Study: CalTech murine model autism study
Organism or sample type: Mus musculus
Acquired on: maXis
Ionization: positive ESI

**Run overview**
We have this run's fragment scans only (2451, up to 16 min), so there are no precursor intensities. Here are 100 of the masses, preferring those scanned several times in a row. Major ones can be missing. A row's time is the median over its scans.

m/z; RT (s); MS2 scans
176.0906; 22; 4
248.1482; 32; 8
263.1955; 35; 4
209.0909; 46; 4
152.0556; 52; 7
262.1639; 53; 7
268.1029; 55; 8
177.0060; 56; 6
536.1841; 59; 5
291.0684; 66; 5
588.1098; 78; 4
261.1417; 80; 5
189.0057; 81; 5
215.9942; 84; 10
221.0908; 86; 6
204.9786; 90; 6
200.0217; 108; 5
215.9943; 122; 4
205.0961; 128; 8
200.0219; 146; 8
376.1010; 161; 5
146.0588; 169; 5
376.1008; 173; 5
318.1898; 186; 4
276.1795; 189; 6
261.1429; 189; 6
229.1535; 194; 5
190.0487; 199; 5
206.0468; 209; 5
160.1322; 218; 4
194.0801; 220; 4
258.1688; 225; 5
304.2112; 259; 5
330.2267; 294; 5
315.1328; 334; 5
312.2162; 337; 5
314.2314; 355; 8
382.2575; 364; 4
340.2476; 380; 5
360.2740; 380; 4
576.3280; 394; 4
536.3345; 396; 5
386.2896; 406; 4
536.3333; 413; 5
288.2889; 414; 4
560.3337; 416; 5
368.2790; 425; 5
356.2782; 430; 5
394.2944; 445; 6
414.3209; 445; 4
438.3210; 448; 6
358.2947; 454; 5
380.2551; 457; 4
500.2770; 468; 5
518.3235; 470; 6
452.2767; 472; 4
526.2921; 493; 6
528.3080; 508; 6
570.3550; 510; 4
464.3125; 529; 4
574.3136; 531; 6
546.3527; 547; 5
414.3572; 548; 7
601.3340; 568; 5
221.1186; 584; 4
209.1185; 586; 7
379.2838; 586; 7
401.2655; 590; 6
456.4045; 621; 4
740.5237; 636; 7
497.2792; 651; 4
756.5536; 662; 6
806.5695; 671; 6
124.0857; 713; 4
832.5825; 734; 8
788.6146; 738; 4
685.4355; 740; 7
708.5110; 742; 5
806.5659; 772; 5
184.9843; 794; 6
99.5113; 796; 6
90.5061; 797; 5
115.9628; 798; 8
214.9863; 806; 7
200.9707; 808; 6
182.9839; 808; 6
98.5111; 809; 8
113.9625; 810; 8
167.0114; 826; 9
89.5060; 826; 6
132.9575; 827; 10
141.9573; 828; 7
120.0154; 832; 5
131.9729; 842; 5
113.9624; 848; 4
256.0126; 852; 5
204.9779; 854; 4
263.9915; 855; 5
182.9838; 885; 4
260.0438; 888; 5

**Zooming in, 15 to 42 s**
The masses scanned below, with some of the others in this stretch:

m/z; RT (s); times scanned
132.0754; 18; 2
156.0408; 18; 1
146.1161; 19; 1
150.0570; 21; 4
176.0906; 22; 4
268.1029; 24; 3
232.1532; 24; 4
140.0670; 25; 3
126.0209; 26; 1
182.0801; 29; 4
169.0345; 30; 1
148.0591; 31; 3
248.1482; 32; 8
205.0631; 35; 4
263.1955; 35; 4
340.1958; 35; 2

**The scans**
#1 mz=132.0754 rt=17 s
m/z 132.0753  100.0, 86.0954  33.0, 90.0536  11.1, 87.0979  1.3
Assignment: Ion formula C4H10N3O2+; adduct and structure open.

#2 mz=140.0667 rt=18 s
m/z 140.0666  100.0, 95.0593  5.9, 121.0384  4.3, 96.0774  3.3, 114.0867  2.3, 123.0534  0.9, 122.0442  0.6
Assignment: Tentative composition C5H11NNaO2+. Another ion of the same compound would help confirm this.

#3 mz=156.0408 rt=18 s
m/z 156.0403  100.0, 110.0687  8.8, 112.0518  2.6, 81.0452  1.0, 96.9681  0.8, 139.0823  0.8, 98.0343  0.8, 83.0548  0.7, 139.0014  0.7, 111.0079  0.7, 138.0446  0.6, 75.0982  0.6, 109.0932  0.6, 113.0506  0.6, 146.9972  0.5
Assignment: Small ions: 111.0079 C5H3O3+, 81.0452 C4H5N2+.

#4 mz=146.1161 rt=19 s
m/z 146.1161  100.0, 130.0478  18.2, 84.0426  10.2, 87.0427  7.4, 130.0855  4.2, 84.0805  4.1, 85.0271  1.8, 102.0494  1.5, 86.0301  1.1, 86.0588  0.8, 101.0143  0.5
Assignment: Ion formula C7H16NO2+; adduct and structure open. Confidence 1.00.
Annotated peaks:
- 146.1161 C7H16NO2+ (precursor)
- 130.0855 C6H12NO2+ loss of CH4
- 87.0427 C4H7O2+ loss of C3H9N
- 86.0588 C4H8NO+ loss of C3H8O
- 84.0805 C5H10N+ loss of C2H6O2
- 84.0426 C4H6NO+

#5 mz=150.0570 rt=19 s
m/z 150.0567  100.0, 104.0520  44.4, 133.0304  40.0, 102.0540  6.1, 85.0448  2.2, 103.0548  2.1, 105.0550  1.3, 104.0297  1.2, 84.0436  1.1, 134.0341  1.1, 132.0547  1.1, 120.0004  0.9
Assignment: [M+H]+ of C5H11NO2S: Methionine, CSCCC(N)C(=O)O. Confidence 0.91. Likely class: Carboxylic acids and derivatives.
Annotated peaks:
- 150.0567 C5H12NO2S+ (precursor)
- 133.0304 C5H9O2S+ loss of NH3
- 104.0520 C4H10NS+ loss of CH2O2
- 102.0540 C4H8NO2+ loss of CH4S
Chance of each structure for C5H11NO2S [M+H]+:
- Methionine, CSCCC(N)C(=O)O 91%
- not listed 9%

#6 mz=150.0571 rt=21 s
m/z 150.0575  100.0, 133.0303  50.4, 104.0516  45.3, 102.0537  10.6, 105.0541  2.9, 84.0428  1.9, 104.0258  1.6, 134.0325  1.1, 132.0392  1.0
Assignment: [M+H]+ of C5H11NO2S: Methionine, CSCCC(N)C(=O)O. Confidence 0.91.
Annotated peaks:
- 150.0575 C5H12NO2S+ (precursor)
- 133.0303 C5H9O2S+ loss of NH3
- 104.0516 C4H10NS+ loss of CH2O2
- 102.0537 C4H8NO2+ loss of CH4S
Chance of each structure for C5H11NO2S [M+H]+:
- Methionine, CSCCC(N)C(=O)O 91%
- not listed 9%

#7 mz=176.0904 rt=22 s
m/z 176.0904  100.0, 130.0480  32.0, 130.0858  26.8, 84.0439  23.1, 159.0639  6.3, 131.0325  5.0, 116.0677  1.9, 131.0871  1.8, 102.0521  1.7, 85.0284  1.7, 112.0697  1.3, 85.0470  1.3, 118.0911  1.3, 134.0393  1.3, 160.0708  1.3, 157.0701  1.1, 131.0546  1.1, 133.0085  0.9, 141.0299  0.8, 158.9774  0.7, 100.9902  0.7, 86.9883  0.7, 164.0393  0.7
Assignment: Likely Poly(gamma-ethyl L-glutamate), CCOC(=O)CCC(N)C(=O)O (C7H13NO4, [M+H]+). Confidence 0.75. Likely class: Carboxylic acids and derivatives.
Annotated peaks:
- 176.0904 C7H14NO4+ (precursor)
- 159.0639 C7H11O4+ loss of NH3
- 131.0325 C5H7O4+ loss of C2H7N
- 130.0858 C6H12NO2+ loss of CH2O2
- 130.0480 C5H8NO3+ loss of C2H6O
- 85.0284 C4H5O2+ loss of C3H9NO2
- 84.0439 C4H6NO+ loss of C3H8O3
Chance of each structure for C7H13NO4 [M+H]+:
- Poly(gamma-ethyl L-glutamate), CCOC(=O)CCC(N)C(=O)O 75%
- not listed 25%

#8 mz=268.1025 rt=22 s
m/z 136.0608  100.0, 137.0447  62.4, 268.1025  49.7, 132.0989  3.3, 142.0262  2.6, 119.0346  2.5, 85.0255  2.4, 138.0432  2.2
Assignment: Likely Adenosine, Nc1ncnc2c1ncn2C1OC(CO)C(O)C1O (C10H13N5O4, [M+H]+). Confidence 0.81. Likely class: Purine nucleosides.
Annotated peaks:
- 268.1025 C10H14N5O4+ (precursor)
- 137.0447 C5H5N4O+
- 136.0608 C5H6N5+ protonated adenine
Chance of each structure for C10H13N5O4 [M+H]+:
- Adenosine, Nc1ncnc2c1ncn2C1OC(CO)C(O)C1O 81%
- not listed 19%

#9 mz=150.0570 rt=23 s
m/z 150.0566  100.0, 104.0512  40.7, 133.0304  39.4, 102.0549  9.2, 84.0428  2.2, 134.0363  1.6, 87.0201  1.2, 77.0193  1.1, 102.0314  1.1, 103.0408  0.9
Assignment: [M+H]+ of C5H11NO2S: Methionine, CSCCC(N)C(=O)O. Confidence 0.91.
Annotated peaks:
- 150.0566 C5H12NO2S+ (precursor)
- 133.0304 C5H9O2S+ loss of NH3
- 104.0512 C4H10NS+ loss of CH2O2
- 102.0549 C4H8NO2+ loss of CH4S
- 84.0428 C4H6NO+
Chance of each structure for C5H11NO2S [M+H]+:
- Methionine, CSCCC(N)C(=O)O 91%
- not listed 9%

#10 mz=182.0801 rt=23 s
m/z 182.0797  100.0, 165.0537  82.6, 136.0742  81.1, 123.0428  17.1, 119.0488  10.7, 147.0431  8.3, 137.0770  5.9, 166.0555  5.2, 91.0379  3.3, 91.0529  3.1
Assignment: [M+H]+ of Tyrosine (C9H11NO3); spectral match. c1(CC(N)C(=O)O)ccc(O)cc1.
Annotated peaks:
- 182.0797 C9H12NO3+ (precursor)
- 165.0537 C9H9O3+ loss of NH3
- 147.0431 C9H7O2+ loss of H2O + NH3
- 136.0742 C8H10NO+ loss of CH2O2
- 123.0428 C7H7O2+ loss of C2H5NO
- 119.0488 C8H7O+ loss of CH5NO2
- 91.0529 C7H7+ loss of C2H5NO3

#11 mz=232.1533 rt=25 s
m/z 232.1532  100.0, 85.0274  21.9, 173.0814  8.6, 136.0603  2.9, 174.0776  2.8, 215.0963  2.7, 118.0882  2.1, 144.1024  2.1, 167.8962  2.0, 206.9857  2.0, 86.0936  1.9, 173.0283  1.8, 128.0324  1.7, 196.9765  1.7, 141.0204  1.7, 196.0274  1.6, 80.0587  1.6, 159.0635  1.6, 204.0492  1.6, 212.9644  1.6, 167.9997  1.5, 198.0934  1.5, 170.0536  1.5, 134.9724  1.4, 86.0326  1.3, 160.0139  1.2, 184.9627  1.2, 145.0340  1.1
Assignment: [M+H]+ of CAR 4:0, C11H21NO4 (rule-based lipid annotation).
Annotated peaks:
- 232.1532 C11H22NO4+ (precursor)
- 159.0635 C7H11O4+ loss of C4H11N
- 144.1024 C7H14NO2+ loss of C4H8O2
- 136.0603 C4H10NO4+ loss of C7H12
- 85.0274 C4H5O2+

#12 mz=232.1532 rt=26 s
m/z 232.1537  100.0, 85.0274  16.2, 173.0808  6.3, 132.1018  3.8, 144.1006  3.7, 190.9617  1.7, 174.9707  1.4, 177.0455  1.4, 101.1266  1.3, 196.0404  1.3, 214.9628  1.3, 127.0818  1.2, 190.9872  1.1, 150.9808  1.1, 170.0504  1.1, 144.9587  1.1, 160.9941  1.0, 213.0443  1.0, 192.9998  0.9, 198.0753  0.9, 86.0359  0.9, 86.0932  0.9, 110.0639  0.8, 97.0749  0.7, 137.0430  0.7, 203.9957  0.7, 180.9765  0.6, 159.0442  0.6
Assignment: [M+H]+ of CAR 4:0, C11H21NO4 (rule-based lipid annotation).
Annotated peaks:
- 232.1537 C11H22NO4+ (precursor)
- 173.0808 C8H13O4+ loss of C3H9N
- 144.1006 C7H14NO2+ loss of C4H8O2
- 132.1018 C6H14NO2+
- 85.0274 C4H5O2+

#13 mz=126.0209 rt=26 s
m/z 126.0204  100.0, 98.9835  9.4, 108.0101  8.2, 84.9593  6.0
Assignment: [M+H]+ of C2H7NO3S: Taurine, NCCS(=O)(=O)O.

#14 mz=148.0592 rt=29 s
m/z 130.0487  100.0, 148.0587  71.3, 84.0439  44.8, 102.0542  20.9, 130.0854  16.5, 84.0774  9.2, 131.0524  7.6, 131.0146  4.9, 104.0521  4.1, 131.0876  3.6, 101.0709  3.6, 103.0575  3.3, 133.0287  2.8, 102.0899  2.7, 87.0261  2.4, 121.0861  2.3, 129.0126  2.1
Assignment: Tentatively glutamic acid, NC(CCC(=O)O)C(=O)O (C5H9NO4, [M+H]+). Confidence 0.63. Likely class: Carboxylic acids and derivatives. A better scan would help confirm this.
Annotated peaks:
- 148.0587 C5H10NO4+ (precursor)
- 130.0487 C5H8NO3+ loss of H2O
- 102.0542 C4H8NO2+ loss of CH2O2
- 84.0439 C4H6NO+ loss of CH2O2 + H2O
Chance of each structure for C5H9NO4 [M+H]+:
- glutamic acid, NC(CCC(=O)O)C(=O)O 63%
- not listed 37%

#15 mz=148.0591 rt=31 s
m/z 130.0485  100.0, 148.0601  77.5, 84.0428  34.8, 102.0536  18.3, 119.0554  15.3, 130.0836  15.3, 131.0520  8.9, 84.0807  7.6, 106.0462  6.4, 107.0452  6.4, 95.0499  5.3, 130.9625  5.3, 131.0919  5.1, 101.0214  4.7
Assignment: Ion formula C5H10NO4+; adduct and structure open. Confidence 1.00.
Annotated peaks:
- 148.0601 C5H10NO4+ (precursor)
- 130.0485 C5H8NO3+ loss of H2O
- 102.0536 C4H8NO2+ loss of CH2O2
- 101.0214 C4H5O3+ loss of CH5NO
- 84.0428 C4H6NO+ loss of CH2O2 + H2O

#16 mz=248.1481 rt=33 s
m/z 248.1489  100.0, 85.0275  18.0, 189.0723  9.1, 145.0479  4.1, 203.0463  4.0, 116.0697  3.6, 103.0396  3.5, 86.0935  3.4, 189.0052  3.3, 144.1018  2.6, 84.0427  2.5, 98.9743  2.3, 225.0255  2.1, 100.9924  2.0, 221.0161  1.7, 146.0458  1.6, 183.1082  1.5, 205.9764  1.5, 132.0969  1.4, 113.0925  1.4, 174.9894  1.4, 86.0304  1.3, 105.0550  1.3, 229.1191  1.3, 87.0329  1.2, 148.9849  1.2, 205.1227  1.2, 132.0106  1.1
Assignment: acylcarnitine; CAR 4:0;O; C11H21NO5; [M+H]+.
Annotated peaks:
- 248.1489 C11H22NO5+ (precursor)
- 145.0479 C6H9O4+
- 144.1018 C7H14NO2+
- 116.0697 C5H10NO2+
- 105.0550 C4H9O3+
- 103.0396 C4H7O3+
- 85.0275 C4H5O2+
- 84.0427 C4H6NO+

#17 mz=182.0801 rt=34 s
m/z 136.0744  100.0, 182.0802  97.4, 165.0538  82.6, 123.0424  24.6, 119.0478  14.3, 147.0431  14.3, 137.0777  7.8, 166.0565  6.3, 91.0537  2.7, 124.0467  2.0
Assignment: Putatively Tyrosine (C9H11NO3, [M+H]+): NC(Cc1ccc(O)cc1)C(=O)O No standard was run, so an isomer is possible.
Annotated peaks:
- 182.0802 C9H12NO3+ (precursor)
- 165.0538 C9H9O3+ loss of NH3
- 147.0431 C9H7O2+ loss of H2O + NH3
- 136.0744 C8H10NO+ loss of CH2O2
- 123.0424 C7H7O2+ loss of C2H5NO
- 119.0478 C8H7O+ loss of CH5NO2

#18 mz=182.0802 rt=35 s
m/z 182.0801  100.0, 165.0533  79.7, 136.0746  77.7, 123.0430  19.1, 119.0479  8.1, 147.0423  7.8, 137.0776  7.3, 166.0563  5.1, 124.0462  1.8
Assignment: [M+H]+, C9H11NO3, NC(Cc1ccc(O)cc1)C(=O)O, Tyrosine [level 2].
Annotated peaks:
- 182.0801 C9H12NO3+ (precursor)
- 165.0533 C9H9O3+ loss of NH3
- 147.0423 C9H7O2+ loss of H2O + NH3
- 136.0746 C8H10NO+ loss of CH2O2
- 123.0430 C7H7O2+ loss of C2H5NO
- 119.0479 C8H7O+ loss of CH5NO2

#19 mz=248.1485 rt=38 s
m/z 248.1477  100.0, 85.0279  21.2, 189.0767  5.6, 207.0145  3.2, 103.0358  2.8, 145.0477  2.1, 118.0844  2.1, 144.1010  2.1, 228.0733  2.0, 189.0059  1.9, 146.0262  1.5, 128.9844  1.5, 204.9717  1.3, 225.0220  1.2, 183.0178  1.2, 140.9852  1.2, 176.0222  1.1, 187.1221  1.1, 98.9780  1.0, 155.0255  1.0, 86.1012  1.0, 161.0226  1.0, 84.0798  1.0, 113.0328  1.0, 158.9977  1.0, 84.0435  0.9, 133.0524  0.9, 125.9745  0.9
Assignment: Lipid: CAR 4:0;O (C11H21NO5, [M+H]+).
Annotated peaks:
- 248.1477 C11H22NO5+ (precursor)
- 145.0477 C6H9O4+
- 144.1010 C7H14NO2+
- 118.0844 C5H12NO2+
- 85.0279 C4H5O2+
- 84.0798 C5H10N+
- 84.0435 C4H6NO+

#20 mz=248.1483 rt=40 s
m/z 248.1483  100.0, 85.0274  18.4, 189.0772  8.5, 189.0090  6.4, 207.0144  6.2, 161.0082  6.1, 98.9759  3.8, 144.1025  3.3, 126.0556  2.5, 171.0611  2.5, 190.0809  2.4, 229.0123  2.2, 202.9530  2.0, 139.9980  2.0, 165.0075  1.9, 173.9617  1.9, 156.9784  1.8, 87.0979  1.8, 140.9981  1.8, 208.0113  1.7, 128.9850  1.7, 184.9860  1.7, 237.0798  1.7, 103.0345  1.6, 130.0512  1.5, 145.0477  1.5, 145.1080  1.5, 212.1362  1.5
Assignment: Level 3: CAR 4:0;O | C11H21NO5 | [M+H]+.
Annotated peaks:
- 248.1483 C11H22NO5+ (precursor)
- 145.0477 C6H9O4+
- 85.0274 C4H5O2+

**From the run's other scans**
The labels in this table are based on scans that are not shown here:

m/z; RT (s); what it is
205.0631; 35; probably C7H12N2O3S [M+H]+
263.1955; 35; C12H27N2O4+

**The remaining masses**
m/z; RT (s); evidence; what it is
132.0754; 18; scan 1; probably C4H10N3O2+
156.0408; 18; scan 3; unassigned
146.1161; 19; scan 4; C7H16NO2+
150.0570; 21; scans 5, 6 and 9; Methionine, C5H11NO2S [M+H]+
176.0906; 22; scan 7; likely Poly(gamma-ethyl L-glutamate), C7H13NO4 [M+H]+
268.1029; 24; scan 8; likely Adenosine, C10H13N5O4 [M+H]+
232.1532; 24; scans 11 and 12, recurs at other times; CAR 4:0, C11H21NO4 [M+H]+ (perhaps background, or a peak's tail)
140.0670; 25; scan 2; tentatively C5H11NNaO2+
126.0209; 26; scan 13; likely Taurine, C2H7NO3S [M+H]+
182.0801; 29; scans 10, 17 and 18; putatively Tyrosine, C9H11NO3 [M+H]+
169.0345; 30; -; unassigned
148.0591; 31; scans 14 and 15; tentatively glutamic acid, C5H9NO4 [M+H]+
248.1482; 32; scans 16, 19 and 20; CAR 4:0;O, C11H21NO5 [M+H]+
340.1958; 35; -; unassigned